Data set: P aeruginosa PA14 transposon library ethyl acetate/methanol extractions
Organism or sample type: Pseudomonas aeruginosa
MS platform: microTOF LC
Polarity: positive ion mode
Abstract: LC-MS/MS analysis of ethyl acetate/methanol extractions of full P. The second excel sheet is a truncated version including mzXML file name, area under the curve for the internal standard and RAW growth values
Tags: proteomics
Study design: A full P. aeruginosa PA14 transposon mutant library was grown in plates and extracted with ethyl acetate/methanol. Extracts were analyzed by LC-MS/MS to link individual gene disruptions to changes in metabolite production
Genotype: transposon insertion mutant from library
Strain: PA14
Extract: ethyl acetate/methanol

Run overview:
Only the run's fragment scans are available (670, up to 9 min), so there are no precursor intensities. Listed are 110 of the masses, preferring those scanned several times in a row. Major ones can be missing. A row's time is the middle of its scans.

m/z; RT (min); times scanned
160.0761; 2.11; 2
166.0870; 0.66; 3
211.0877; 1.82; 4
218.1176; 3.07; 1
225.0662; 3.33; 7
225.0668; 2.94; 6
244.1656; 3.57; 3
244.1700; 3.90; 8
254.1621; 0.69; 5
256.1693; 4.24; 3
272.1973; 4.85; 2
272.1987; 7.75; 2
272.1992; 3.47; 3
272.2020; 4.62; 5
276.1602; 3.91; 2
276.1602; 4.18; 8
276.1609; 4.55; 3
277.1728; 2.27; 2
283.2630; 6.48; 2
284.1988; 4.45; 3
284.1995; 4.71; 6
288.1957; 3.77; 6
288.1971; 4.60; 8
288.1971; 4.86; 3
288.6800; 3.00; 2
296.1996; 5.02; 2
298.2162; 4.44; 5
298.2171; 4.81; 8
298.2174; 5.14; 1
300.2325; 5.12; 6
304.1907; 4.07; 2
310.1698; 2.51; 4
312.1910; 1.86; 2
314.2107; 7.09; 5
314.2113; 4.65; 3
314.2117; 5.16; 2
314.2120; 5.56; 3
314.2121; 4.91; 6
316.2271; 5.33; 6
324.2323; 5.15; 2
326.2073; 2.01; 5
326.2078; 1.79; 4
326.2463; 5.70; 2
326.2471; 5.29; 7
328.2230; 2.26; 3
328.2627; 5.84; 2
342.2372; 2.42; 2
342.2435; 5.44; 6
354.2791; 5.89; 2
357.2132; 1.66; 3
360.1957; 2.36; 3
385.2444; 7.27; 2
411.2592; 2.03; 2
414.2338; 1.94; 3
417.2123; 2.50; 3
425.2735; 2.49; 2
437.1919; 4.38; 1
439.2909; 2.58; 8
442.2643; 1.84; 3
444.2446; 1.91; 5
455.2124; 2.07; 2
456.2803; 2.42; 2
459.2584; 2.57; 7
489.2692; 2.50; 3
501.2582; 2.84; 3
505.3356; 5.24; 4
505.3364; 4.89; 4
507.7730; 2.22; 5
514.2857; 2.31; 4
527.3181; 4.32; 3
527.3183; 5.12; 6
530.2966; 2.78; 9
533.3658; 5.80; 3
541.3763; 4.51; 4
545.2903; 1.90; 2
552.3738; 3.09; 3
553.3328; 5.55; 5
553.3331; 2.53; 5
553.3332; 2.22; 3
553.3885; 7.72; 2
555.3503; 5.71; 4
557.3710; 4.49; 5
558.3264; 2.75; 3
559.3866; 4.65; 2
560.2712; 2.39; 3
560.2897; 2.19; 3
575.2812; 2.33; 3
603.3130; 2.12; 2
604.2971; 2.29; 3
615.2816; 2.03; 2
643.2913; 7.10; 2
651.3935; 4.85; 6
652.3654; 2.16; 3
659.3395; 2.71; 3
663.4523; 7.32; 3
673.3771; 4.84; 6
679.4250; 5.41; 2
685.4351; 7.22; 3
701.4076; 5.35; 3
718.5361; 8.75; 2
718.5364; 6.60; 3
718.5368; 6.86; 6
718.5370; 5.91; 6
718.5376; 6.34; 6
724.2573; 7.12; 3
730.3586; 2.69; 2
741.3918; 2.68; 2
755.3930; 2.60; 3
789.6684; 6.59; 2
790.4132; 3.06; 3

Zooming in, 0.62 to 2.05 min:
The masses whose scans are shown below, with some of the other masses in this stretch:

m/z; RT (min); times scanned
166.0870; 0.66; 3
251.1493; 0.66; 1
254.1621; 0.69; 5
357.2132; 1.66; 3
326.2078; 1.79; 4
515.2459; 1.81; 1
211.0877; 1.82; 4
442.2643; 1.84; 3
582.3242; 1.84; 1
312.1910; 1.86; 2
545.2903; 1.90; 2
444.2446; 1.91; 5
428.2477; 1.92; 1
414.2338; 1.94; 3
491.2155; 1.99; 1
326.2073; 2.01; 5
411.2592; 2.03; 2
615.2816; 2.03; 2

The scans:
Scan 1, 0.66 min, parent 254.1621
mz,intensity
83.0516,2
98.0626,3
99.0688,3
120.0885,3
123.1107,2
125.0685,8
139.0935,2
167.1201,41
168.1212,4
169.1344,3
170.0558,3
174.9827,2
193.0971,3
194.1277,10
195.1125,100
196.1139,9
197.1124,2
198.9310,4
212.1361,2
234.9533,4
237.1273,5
Tentatively Verpacamide A, NC(N)=NCCCC1NC(=O)C2CCCN2C1=O or a related isomer (C11H19N5O2, [M+H]+). Class: Carboxylic acids and derivatives.
Peaks:
195.1125 C10H15N2O2+ loss of CH5N3
194.1277 C10H16N3O+ loss of CH4N2O

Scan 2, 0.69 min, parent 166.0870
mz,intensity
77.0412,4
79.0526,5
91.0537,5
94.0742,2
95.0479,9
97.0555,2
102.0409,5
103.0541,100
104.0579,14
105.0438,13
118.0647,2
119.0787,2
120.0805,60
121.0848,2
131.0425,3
Tentatively Phenylalanine, NC(Cc1ccccc1)C(=O)O or a related isomer (C9H11NO2, [M+H]+).
Peaks:
120.0805 C8H10N+ loss of CH2O2
103.0541 C8H7+ loss of CH5NO2
95.0479 C6H7O+ loss of C3H5NO
91.0537 C7H7+ loss of C2H5NO2
79.0526 C6H7+ loss of C3H5NO2
Chance of each structure for C9H11NO2 [M+H]+:
Phenylalanine, NC(Cc1ccccc1)C(=O)O: 35%
something else: 65%

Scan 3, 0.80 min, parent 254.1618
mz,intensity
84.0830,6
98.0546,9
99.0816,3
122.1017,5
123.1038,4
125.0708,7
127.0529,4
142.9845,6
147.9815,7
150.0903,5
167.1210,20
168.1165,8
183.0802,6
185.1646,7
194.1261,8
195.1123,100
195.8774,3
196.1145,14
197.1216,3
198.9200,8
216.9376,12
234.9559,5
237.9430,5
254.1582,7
Tentatively Verpacamide A, NC(N)=NCCCC1NC(=O)C2CCCN2C1=O or a related isomer (C11H19N5O2, [M+H]+).
Peaks:
254.1582 C11H20N5O2+ precursor
195.1123 C10H15N2O2+ loss of CH5N3
150.0903 C9H12NO+ loss of C2H8N4O
125.0708 C6H9N2O+ loss of C5H11N3O

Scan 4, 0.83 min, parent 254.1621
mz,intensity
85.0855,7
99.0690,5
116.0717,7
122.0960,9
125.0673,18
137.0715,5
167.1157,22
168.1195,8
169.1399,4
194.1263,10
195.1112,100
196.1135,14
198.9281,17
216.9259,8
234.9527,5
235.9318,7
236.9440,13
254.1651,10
Ion formula probably C11H20N5O2+. This scan alone may not settle the call.
Peaks:
137.0715 C7H9N2O+ loss of C4H11N3O
122.0960 C8H12N+ loss of C3H8N4O2
116.0717 C5H10NO2+ loss of C6H10N4
Chance of each structure for C11H19N5O2 [M+H]+:
Verpacamide A, NC(N)=NCCCC1NC(=O)C2CCCN2C1=O: 24%
something else: 76%

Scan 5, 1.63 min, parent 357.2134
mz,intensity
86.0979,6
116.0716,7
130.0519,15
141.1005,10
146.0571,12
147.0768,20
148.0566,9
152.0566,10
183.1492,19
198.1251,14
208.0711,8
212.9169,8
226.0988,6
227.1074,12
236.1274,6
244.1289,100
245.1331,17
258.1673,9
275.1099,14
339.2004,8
Ion formula probably C16H29N4O5+.
Peaks:
339.2004 C16H27N4O4+ loss of H2O
258.1673 C13H24NO4+ loss of C3H5N3O
244.1289 C10H18N3O4+ loss of C6H11NO
236.1274 C13H18NO3+ loss of C3H11N3O2
226.0988 C13H12N3O+
183.1492 C10H19N2O+ loss of C6H10N2O4
152.0566 C4H10NO5+
147.0768 C5H11N2O3+
146.0571 C4H8N3O3+
141.1005 C7H13N2O+
116.0716 C5H10NO2+
86.0979 C5H12N+
Chance of each structure for C16H28N4O5 [M+H]+:
Ile-Pro-Gln, CCC(C)C(N)C(=O)N1CCCC1C(=O)NC(CCC(N)=O)C(=O)O: 34%
Leu-Pro-Gln, CC(C)CC(N)C(=O)N1CCCC1C(=O)NC(CCC(N)=O)C(=O)O: 4%
something else: 62%

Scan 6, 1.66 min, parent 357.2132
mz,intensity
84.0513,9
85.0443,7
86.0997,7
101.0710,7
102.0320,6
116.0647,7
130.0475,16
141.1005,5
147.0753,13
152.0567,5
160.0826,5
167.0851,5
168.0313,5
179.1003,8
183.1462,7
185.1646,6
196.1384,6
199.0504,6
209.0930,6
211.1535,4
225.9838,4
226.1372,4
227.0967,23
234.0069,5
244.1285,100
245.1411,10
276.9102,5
Ion formula probably C16H29N4O5+.
Peaks:
244.1285 C10H18N3O4+ loss of C6H11NO
226.1372 C7H20N3O5+ loss of C9H9N
211.1535 C10H19N4O+ loss of C6H10O4
209.0930 C10H13N2O3+ loss of C6H16N2O2
185.1646 C10H21N2O+ loss of C6H8N2O4
167.0851 C13H11+
152.0567 C4H10NO5+
147.0753 C5H11N2O3+
141.1005 C7H13N2O+
102.0320 C7H4N+
101.0710 C4H9N2O+
Chance of each structure for C16H28N4O5 [M+H]+:
Ile-Pro-Gln, CCC(C)C(N)C(=O)N1CCCC1C(=O)NC(CCC(N)=O)C(=O)O: 31%
Leu-Pro-Gln, CC(C)CC(N)C(=O)N1CCCC1C(=O)NC(CCC(N)=O)C(=O)O: 6%
something else: 63%

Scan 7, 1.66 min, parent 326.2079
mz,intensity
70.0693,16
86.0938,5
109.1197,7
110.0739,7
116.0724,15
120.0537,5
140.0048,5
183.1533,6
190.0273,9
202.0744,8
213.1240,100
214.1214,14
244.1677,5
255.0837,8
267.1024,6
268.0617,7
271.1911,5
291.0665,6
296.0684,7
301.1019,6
Ion C16H28N3O4+, likely [M+H]+ of C16H27N3O4; structure open. This scan alone may not settle the call.
Peaks:
271.1911 C15H27O4+ loss of CHN3
214.1214 C14H16NO+
213.1240 C10H17N2O3+ loss of C6H11NO
116.0724 C5H10NO2+
Chance of each structure for C16H27N3O4 [M+H]+:
Ile-Pro-Pro, CCC(C)C(N)C(=O)N1CCCC1C(=O)N1CCCC1C(=O)O: 25%
Leu-Pro-Pro, CC(C)CC(N)C(=O)N1CCCC1C(=O)N1CCCC1C(=O)O: 24%
Pro-Ile-Pro, CCC(C)C(NC(=O)C1CCCN1)C(=O)N1CCCC1C(=O)O: 4%
something else: 47%

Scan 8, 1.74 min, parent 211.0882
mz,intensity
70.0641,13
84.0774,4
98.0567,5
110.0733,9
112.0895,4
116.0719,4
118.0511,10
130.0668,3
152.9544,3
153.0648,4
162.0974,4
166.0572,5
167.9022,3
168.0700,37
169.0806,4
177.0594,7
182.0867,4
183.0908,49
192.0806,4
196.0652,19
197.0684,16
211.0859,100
Ion C13H11N2O+, likely [M+H]+ of C13H10N2O; structure open.
Peaks:
211.0859 C13H11N2O+ precursor
183.0908 C12H11N2+ loss of CO
130.0668 C9H8N+ loss of C4H3NO
Chance of each structure for C13H10N2O [M+H]+:
Pyocyanin, C[n+]1c2ccccc2nc2c([O-])cccc21: 39%
something else: 61%

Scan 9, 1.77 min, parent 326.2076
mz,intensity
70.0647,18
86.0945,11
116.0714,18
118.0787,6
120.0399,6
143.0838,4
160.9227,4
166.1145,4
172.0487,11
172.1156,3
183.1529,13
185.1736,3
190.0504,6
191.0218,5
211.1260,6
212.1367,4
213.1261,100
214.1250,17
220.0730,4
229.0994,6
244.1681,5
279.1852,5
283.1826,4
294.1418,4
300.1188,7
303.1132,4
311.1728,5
Tentatively Ile-Pro-Pro, CCC(C)C(N)C(=O)N1CCCC1C(=O)N1CCCC1C(=O)O or a related isomer (C16H27N3O4, [M+H]+). Class: Polypeptides.
Peaks:
214.1250 C14H16NO+
213.1261 C15H17O+
172.0487 C9H6N3O+
143.0838 C11H11+
116.0714 C5H10NO2+
70.0647 C4H8N+
Chance of each structure for C16H27N3O4 [M+H]+:
Ile-Pro-Pro, CCC(C)C(N)C(=O)N1CCCC1C(=O)N1CCCC1C(=O)O: 34%
Leu-Pro-Pro, CC(C)CC(N)C(=O)N1CCCC1C(=O)N1CCCC1C(=O)O: 30%
something else: 36%

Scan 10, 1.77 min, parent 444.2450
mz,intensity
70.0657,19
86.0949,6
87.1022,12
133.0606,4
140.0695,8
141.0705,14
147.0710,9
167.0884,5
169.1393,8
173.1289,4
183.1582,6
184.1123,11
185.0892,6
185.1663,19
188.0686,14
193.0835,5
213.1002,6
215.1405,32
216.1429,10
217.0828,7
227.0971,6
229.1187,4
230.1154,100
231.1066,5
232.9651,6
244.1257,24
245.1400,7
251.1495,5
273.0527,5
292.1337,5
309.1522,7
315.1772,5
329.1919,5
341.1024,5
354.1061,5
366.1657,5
Ion C19H34N5O7+, likely [M+H]+ of C19H33N5O7; structure open. This scan alone may not settle the call.
Peaks:
366.1657 C17H24N3O6+
315.1772 C16H27O6+ loss of C3H7N5O
245.1400 C12H21O5+ loss of C7H13N5O2
244.1257 C5H18N5O6+
231.1066 C8H15N4O4+
229.1187 C10H17N2O4+
227.0971 C5H15N4O6+
217.0828 C8H13N2O5+
193.0835 C6H13N2O5+
185.1663 C10H21N2O+
184.1123 C13H14N+
173.1289 C8H17N2O2+
141.0705 C11H9+
140.0695 C7H10NO2+
133.0606 C4H9N2O3+
86.0949 C5H12N+
70.0657 C4H8N+
Chance of each structure for C19H33N5O7 [M+H]+:
CC(C)C(NC(=O)C1CCCN1C(=O)C(NC(=O)C(N)CCC(N)=O)C(C)O)C(=O)O (in silico): 10%
something else: 90%

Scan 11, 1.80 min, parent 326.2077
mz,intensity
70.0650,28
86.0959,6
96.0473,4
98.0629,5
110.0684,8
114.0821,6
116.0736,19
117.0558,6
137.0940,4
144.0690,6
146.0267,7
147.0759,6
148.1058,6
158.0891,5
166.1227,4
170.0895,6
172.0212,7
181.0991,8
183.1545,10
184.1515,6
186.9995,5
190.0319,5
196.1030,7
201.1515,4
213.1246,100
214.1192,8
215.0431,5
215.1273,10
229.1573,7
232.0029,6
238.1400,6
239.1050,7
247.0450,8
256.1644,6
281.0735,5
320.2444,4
Ion C16H28N3O4+, likely [M+H]+ of C16H27N3O4; structure open.
Peaks:
256.1644 C12H22N3O3+ loss of C4H6O
239.1050 C11H15N2O4+ loss of C5H13N
214.1192 C9H16N3O3+ loss of C7H12O
213.1246 C10H17N2O3+ loss of C6H11NO
166.1227 C10H16NO+ loss of C6H12N2O3
147.0759 C5H11N2O3+ loss of C11H17NO
117.0558 C5H9O3+
86.0959 C5H12N+
70.0650 C4H8N+
Chance of each structure for C16H27N3O4 [M+H]+:
Ile-Pro-Pro, CCC(C)C(N)C(=O)N1CCCC1C(=O)N1CCCC1C(=O)O: 32%
Leu-Pro-Pro, CC(C)CC(N)C(=O)N1CCCC1C(=O)N1CCCC1C(=O)O: 31%
something else: 37%

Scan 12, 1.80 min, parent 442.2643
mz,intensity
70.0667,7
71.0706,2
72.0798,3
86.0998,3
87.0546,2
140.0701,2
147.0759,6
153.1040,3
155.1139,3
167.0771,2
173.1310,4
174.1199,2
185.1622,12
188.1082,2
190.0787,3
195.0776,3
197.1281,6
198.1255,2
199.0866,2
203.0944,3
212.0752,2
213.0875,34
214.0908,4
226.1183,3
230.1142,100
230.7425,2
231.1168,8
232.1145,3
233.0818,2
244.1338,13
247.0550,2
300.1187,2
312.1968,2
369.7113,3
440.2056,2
Ion C20H36N5O6+, likely [M+H]+ of C20H35N5O6; structure open.
Peaks:
230.1142 C9H16N3O4+
213.0875 C9H13N2O4+
197.1281 C10H17N2O2+
173.1310 C13H17+
147.0759 C5H11N2O3+
70.0667 C4H8N+
Chance of each structure for C20H35N5O6 [M+H]+:
CCC(C)C(N)C(=O)NC(C(=O)N1CCCC1C(=O)NC(CC(N)=O)C(=O)O)C(C)C (in silico): 10%
CC(C)CC(N)C(=O)NC(C(=O)N1CCCC1C(=O)NC(CC(N)=O)C(=O)O)C(C)C (in silico): 5%
something else: 85%

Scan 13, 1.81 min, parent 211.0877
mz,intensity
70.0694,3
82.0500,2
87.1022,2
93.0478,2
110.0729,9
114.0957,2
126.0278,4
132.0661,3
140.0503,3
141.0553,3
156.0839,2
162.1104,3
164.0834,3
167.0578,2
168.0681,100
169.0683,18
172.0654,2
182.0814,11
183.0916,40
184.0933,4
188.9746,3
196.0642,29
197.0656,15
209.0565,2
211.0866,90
[M+H]+ of C13H10N2O, probably Pyocyanin, C[n+]1c2ccccc2nc2c([O-])cccc21. Class: Diazanaphthalenes.
Peaks:
211.0866 C13H11N2O+ precursor
183.0916 C12H11N2+ loss of CO
Chance of each structure for C13H10N2O [M+H]+:
Pyocyanin, C[n+]1c2ccccc2nc2c([O-])cccc21: 88%
something else: 12%

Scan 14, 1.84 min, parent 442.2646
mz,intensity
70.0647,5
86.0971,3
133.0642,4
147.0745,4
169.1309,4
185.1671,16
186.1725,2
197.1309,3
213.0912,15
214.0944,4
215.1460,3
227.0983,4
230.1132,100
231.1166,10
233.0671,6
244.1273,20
Ion C20H36N5O6+, likely [M+H]+ of C20H35N5O6; structure open.
Peaks:
233.0671 C10H9N4O3+
230.1132 C9H16N3O4+
227.0983 C5H15N4O6+
213.0912 C14H13O2+
133.0642 C9H9O+
70.0647 C4H8N+
Chance of each structure for C20H35N5O6 [M+H]+:
CCC(C)C(N)C(=O)NC(C(=O)N1CCCC1C(=O)NC(CC(N)=O)C(=O)O)C(C)C (in silico): 10%
CC(C)CC(N)C(=O)NC(C(=O)N1CCCC1C(=O)NC(CC(N)=O)C(=O)O)C(C)C (in silico): 5%
something else: 85%

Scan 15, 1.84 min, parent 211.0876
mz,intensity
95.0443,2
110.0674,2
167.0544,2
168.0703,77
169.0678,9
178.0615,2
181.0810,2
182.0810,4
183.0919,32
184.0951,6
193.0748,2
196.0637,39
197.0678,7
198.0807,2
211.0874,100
Best structure, with high confidence: Pyocyanin, C[n+]1c2ccccc2nc2c([O-])cccc21 (C13H10N2O, [M+H]+).

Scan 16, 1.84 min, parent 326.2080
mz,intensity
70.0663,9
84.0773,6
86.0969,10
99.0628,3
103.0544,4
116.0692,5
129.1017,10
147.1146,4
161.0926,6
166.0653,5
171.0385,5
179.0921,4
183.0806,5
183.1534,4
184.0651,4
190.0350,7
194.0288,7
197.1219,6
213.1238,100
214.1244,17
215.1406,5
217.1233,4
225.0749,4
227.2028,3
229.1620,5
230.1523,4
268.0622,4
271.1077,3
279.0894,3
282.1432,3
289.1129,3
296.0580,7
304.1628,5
Ion formula probably C16H28N3O4+.
Peaks:
217.1233 C14H17O2+
213.1238 C10H17N2O3+ loss of C6H11NO
183.0806 C13H11O+
171.0385 C6H7N2O4+ loss of C10H21N
166.0653 C12H8N+
161.0926 C6H13N2O3+ loss of C10H15NO
147.1146 C6H15N2O2+ loss of C10H13NO2
129.1017 C6H13N2O+ loss of C10H15NO3
116.0692 C5H10NO2+
86.0969 C5H12N+
70.0663 C4H8N+
Chance of each structure for C16H27N3O4 [M+H]+:
Ile-Pro-Pro, CCC(C)C(N)C(=O)N1CCCC1C(=O)N1CCCC1C(=O)O: 38%
Leu-Pro-Pro, CC(C)CC(N)C(=O)N1CCCC1C(=O)N1CCCC1C(=O)O: 10%
something else: 52%

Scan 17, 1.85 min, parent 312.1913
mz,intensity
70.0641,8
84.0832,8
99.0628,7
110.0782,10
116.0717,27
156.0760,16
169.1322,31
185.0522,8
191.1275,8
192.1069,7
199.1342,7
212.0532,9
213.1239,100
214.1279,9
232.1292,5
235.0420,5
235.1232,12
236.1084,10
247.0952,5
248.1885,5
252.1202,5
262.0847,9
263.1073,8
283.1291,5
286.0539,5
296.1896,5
Likely Val-pro-pro, CC(C)C(N)C(=O)N1CCCC1C(=O)N1CCCC1C(=O)O or a close isomer (C15H25N3O4, [M+H]+).
Peaks:
252.1202 C13H18NO4+ loss of C2H8N2
232.1292 C9H18N3O4+ loss of C6H8
213.1239 C10H17N2O3+ loss of C5H9NO
199.1342 C11H19O3+ loss of C4H7N3O
191.1275 C9H19O4+ loss of C6H7N3
169.1322 C9H17N2O+ loss of C6H9NO3
156.0760 C6H10N3O2+ loss of C9H16O2
116.0717 C5H10NO2+ loss of C10H16N2O2
70.0641 C4H8N+
Chance of each structure for C15H25N3O4 [M+H]+:
Val-pro-pro, CC(C)C(N)C(=O)N1CCCC1C(=O)N1CCCC1C(=O)O: 43%
Pro-Val-Pro, CC(C)C(NC(=O)C1CCCN1)C(=O)N1CCCC1C(=O)O: 5%
CCCC(N)C(=O)N1CCCC1C(=O)N1CCCC1C(=O)O (in silico): 3%
something else: 49%

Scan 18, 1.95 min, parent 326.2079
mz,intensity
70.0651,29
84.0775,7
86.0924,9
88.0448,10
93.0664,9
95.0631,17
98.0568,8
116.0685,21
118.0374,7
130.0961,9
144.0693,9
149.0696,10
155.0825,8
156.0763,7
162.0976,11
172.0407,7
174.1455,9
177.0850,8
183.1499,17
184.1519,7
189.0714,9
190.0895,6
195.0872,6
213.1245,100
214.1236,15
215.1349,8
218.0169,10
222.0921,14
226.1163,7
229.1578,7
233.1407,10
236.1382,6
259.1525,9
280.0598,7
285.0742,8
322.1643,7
Ion C16H28N3O4+, likely [M+H]+ of C16H27N3O4; structure open.
Peaks:
236.1382 C12H18N3O2+ loss of C4H10O2
226.1163 C10H16N3O3+ loss of C6H12O
214.1236 C14H16NO+
213.1245 C10H17N2O3+ loss of C6H11NO
183.1499 C10H19N2O+ loss of C6H9NO3
177.0850 C6H13N2O4+ loss of C10H15N
172.0407 C10H6NO2+
156.0763 C6H10N3O2+ loss of C10H18O2
155.0825 C7H11N2O2+ loss of C9H17NO2
149.0696 C8H9N2O+ loss of C8H19NO3
130.0961 C5H12N3O+ loss of C11H16O3
93.0664 C2H9N2O2+
70.0651 C4H8N+
Chance of each structure for C16H27N3O4 [M+H]+:
Ile-Pro-Pro, CCC(C)C(N)C(=O)N1CCCC1C(=O)N1CCCC1C(=O)O: 31%
Leu-Pro-Pro, CC(C)CC(N)C(=O)N1CCCC1C(=O)N1CCCC1C(=O)O: 29%
something else: 40%

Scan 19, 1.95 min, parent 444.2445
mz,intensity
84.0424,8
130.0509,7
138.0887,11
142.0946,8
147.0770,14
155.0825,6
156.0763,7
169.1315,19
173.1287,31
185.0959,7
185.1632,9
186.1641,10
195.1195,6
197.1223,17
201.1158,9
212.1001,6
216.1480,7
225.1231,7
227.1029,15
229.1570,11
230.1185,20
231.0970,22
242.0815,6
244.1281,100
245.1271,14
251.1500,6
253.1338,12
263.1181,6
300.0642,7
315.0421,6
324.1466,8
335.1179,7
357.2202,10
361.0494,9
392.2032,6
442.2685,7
Ion C19H34N5O7+, likely [M+H]+ of C19H33N5O7; structure open. This scan alone may not settle the call.
Peaks:
324.1466 C16H22NO6+ loss of C3H12N4O
253.1338 C16H17N2O+
245.1271 C9H17N4O4+ loss of C10H17NO3
244.1281 C10H18N3O4+
242.0815 C14H12NO3+
231.0970 C9H15N2O5+
230.1185 C14H16NO2+
227.1029 C10H15N2O4+
225.1231 C11H17N2O3+
197.1223 C5H17N4O4+
185.0959 C13H13O+
173.1287 C8H17N2O2+
156.0763 C6H10N3O2+
155.0825 C7H11N2O2+
147.0770 C5H11N2O3+
138.0887 C3H12N3O3+
130.0509 C5H8NO3+
Chance of each structure for C19H33N5O7 [M+H]+:
CC(C)C(NC(=O)C(N)C(C)O)C(=O)N1CCCC1C(=O)NC(CCC(N)=O)C(=O)O (in silico): 7%
CCC(C)C(NC(=O)C(N)CO)C(=O)N1CCCC1C(=O)NC(CCC(N)=O)C(=O)O (in silico): 5%
something else: 88%

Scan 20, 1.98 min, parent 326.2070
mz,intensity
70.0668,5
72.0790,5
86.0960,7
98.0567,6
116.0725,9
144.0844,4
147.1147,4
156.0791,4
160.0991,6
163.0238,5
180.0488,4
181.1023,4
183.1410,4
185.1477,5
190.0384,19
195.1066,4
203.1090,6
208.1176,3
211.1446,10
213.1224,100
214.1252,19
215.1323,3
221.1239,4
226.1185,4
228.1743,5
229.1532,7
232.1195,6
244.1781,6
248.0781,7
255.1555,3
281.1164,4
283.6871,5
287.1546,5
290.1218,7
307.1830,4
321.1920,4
Ion C16H28N3O4+, likely [M+H]+ of C16H27N3O4; structure open.
Peaks:
229.1532 C11H21N2O3+ loss of C5H7NO
213.1224 C10H17N2O3+ loss of C6H11NO
211.1446 C11H19N2O2+ loss of C5H9NO2
203.1090 C13H15O2+
156.0791 C11H10N+
147.1147 C6H15N2O2+ loss of C10H13NO2
116.0725 C5H10NO2+
86.0960 C5H12N+
72.0790 C4H10N+
70.0668 C4H8N+
Chance of each structure for C16H27N3O4 [M+H]+:
Ile-Pro-Pro, CCC(C)C(N)C(=O)N1CCCC1C(=O)N1CCCC1C(=O)O: 33%
Leu-Pro-Pro, CC(C)CC(N)C(=O)N1CCCC1C(=O)N1CCCC1C(=O)O: 32%
something else: 35%

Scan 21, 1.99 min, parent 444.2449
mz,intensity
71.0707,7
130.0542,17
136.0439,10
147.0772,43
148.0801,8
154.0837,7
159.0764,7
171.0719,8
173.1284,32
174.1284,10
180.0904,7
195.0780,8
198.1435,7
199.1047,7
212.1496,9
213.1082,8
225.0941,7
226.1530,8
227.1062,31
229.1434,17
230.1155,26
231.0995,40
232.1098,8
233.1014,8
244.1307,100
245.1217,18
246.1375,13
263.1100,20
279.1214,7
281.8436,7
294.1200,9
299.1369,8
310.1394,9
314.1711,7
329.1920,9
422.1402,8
Ion C19H34N5O7+, likely [M+H]+ of C19H33N5O7; structure open. This scan alone may not settle the call.
Peaks:
314.1711 C14H24N3O5+ loss of C5H10N2O2
310.1394 C14H20N3O5+ loss of C5H14N2O2
263.1100 C11H19O7+ loss of C8H15N5
245.1217 C9H17N4O4+ loss of C10H17NO3
227.1062 C15H15O2+
213.1082 C6H17N2O6+
212.1496 C9H18N5O+
199.1047 C4H15N4O5+
195.0780 C9H11N2O3+
174.1284 C12H16N+
173.1284 C8H17N2O2+
159.0764 C6H11N2O3+
154.0837 C3H12N3O4+
147.0772 C5H11N2O3+
Chance of each structure for C19H33N5O7 [M+H]+:
CC(C)C(NC(=O)C(N)C(C)O)C(=O)N1CCCC1C(=O)NC(CCC(N)=O)C(=O)O (in silico): 7%
CCC(C)C(NC(=O)C(N)CO)C(=O)N1CCCC1C(=O)NC(CCC(N)=O)C(=O)O (in silico): 5%
something else: 88%

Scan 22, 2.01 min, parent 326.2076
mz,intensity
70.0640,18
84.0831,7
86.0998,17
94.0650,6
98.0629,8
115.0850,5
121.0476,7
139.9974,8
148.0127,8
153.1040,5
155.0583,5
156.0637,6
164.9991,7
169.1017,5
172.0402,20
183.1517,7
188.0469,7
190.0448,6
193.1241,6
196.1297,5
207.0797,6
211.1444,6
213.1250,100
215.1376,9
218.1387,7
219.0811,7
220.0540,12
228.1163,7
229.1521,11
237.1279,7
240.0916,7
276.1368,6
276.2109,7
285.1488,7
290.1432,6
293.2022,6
Ion C16H28N3O4+, likely [M+H]+ of C16H27N3O4; structure open.
Peaks:
229.1521 C11H21N2O3+ loss of C5H7NO
218.1387 C10H20NO4+ loss of C6H8N2
215.1376 C10H19N2O3+ loss of C6H9NO
211.1444 C11H19N2O2+ loss of C5H9NO2
196.1297 C6H18N3O4+ loss of C10H10
193.1241 C12H17O2+ loss of C4H11N3O2
172.0402 C10H6NO2+
169.1017 C13H13+
156.0637 C7H10NO3+ loss of C9H18N2O
153.1040 C8H13N2O+ loss of C8H15NO3
115.0850 C5H11N2O+
94.0650 C6H8N+
70.0640 C4H8N+
Chance of each structure for C16H27N3O4 [M+H]+:
Ile-Pro-Pro, CCC(C)C(N)C(=O)N1CCCC1C(=O)N1CCCC1C(=O)O: 32%
Leu-Pro-Pro, CC(C)CC(N)C(=O)N1CCCC1C(=O)N1CCCC1C(=O)O: 32%
something else: 36%

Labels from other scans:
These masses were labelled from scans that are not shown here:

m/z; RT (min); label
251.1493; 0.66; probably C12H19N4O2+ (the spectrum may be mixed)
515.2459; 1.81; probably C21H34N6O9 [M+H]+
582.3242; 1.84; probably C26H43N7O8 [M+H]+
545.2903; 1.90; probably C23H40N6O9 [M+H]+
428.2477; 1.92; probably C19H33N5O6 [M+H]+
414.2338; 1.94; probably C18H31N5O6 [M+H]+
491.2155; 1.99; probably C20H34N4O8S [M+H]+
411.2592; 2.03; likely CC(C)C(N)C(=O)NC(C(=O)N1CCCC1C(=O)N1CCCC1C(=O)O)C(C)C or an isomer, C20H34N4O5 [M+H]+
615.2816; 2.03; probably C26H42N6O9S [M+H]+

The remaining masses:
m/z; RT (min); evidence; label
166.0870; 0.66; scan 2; tentatively Phenylalanine or an isomer, C9H11NO2 [M+H]+
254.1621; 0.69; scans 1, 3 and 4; tentatively Verpacamide A or an isomer, C11H19N5O2 [M+H]+
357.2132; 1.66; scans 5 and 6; tentatively C16H29N4O5+
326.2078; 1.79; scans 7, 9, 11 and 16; tentatively Ile-Pro-Pro or an isomer, C16H27N3O4 [M+H]+
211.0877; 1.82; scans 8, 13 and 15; likely Pyocyanin, C13H10N2O [M+H]+
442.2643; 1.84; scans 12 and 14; probably C20H35N5O6 [M+H]+
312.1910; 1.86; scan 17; likely Val-pro-pro or an isomer, C15H25N3O4 [M+H]+
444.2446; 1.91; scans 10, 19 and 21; probably C19H33N5O7 [M+H]+
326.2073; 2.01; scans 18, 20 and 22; probably C16H27N3O4 [M+H]+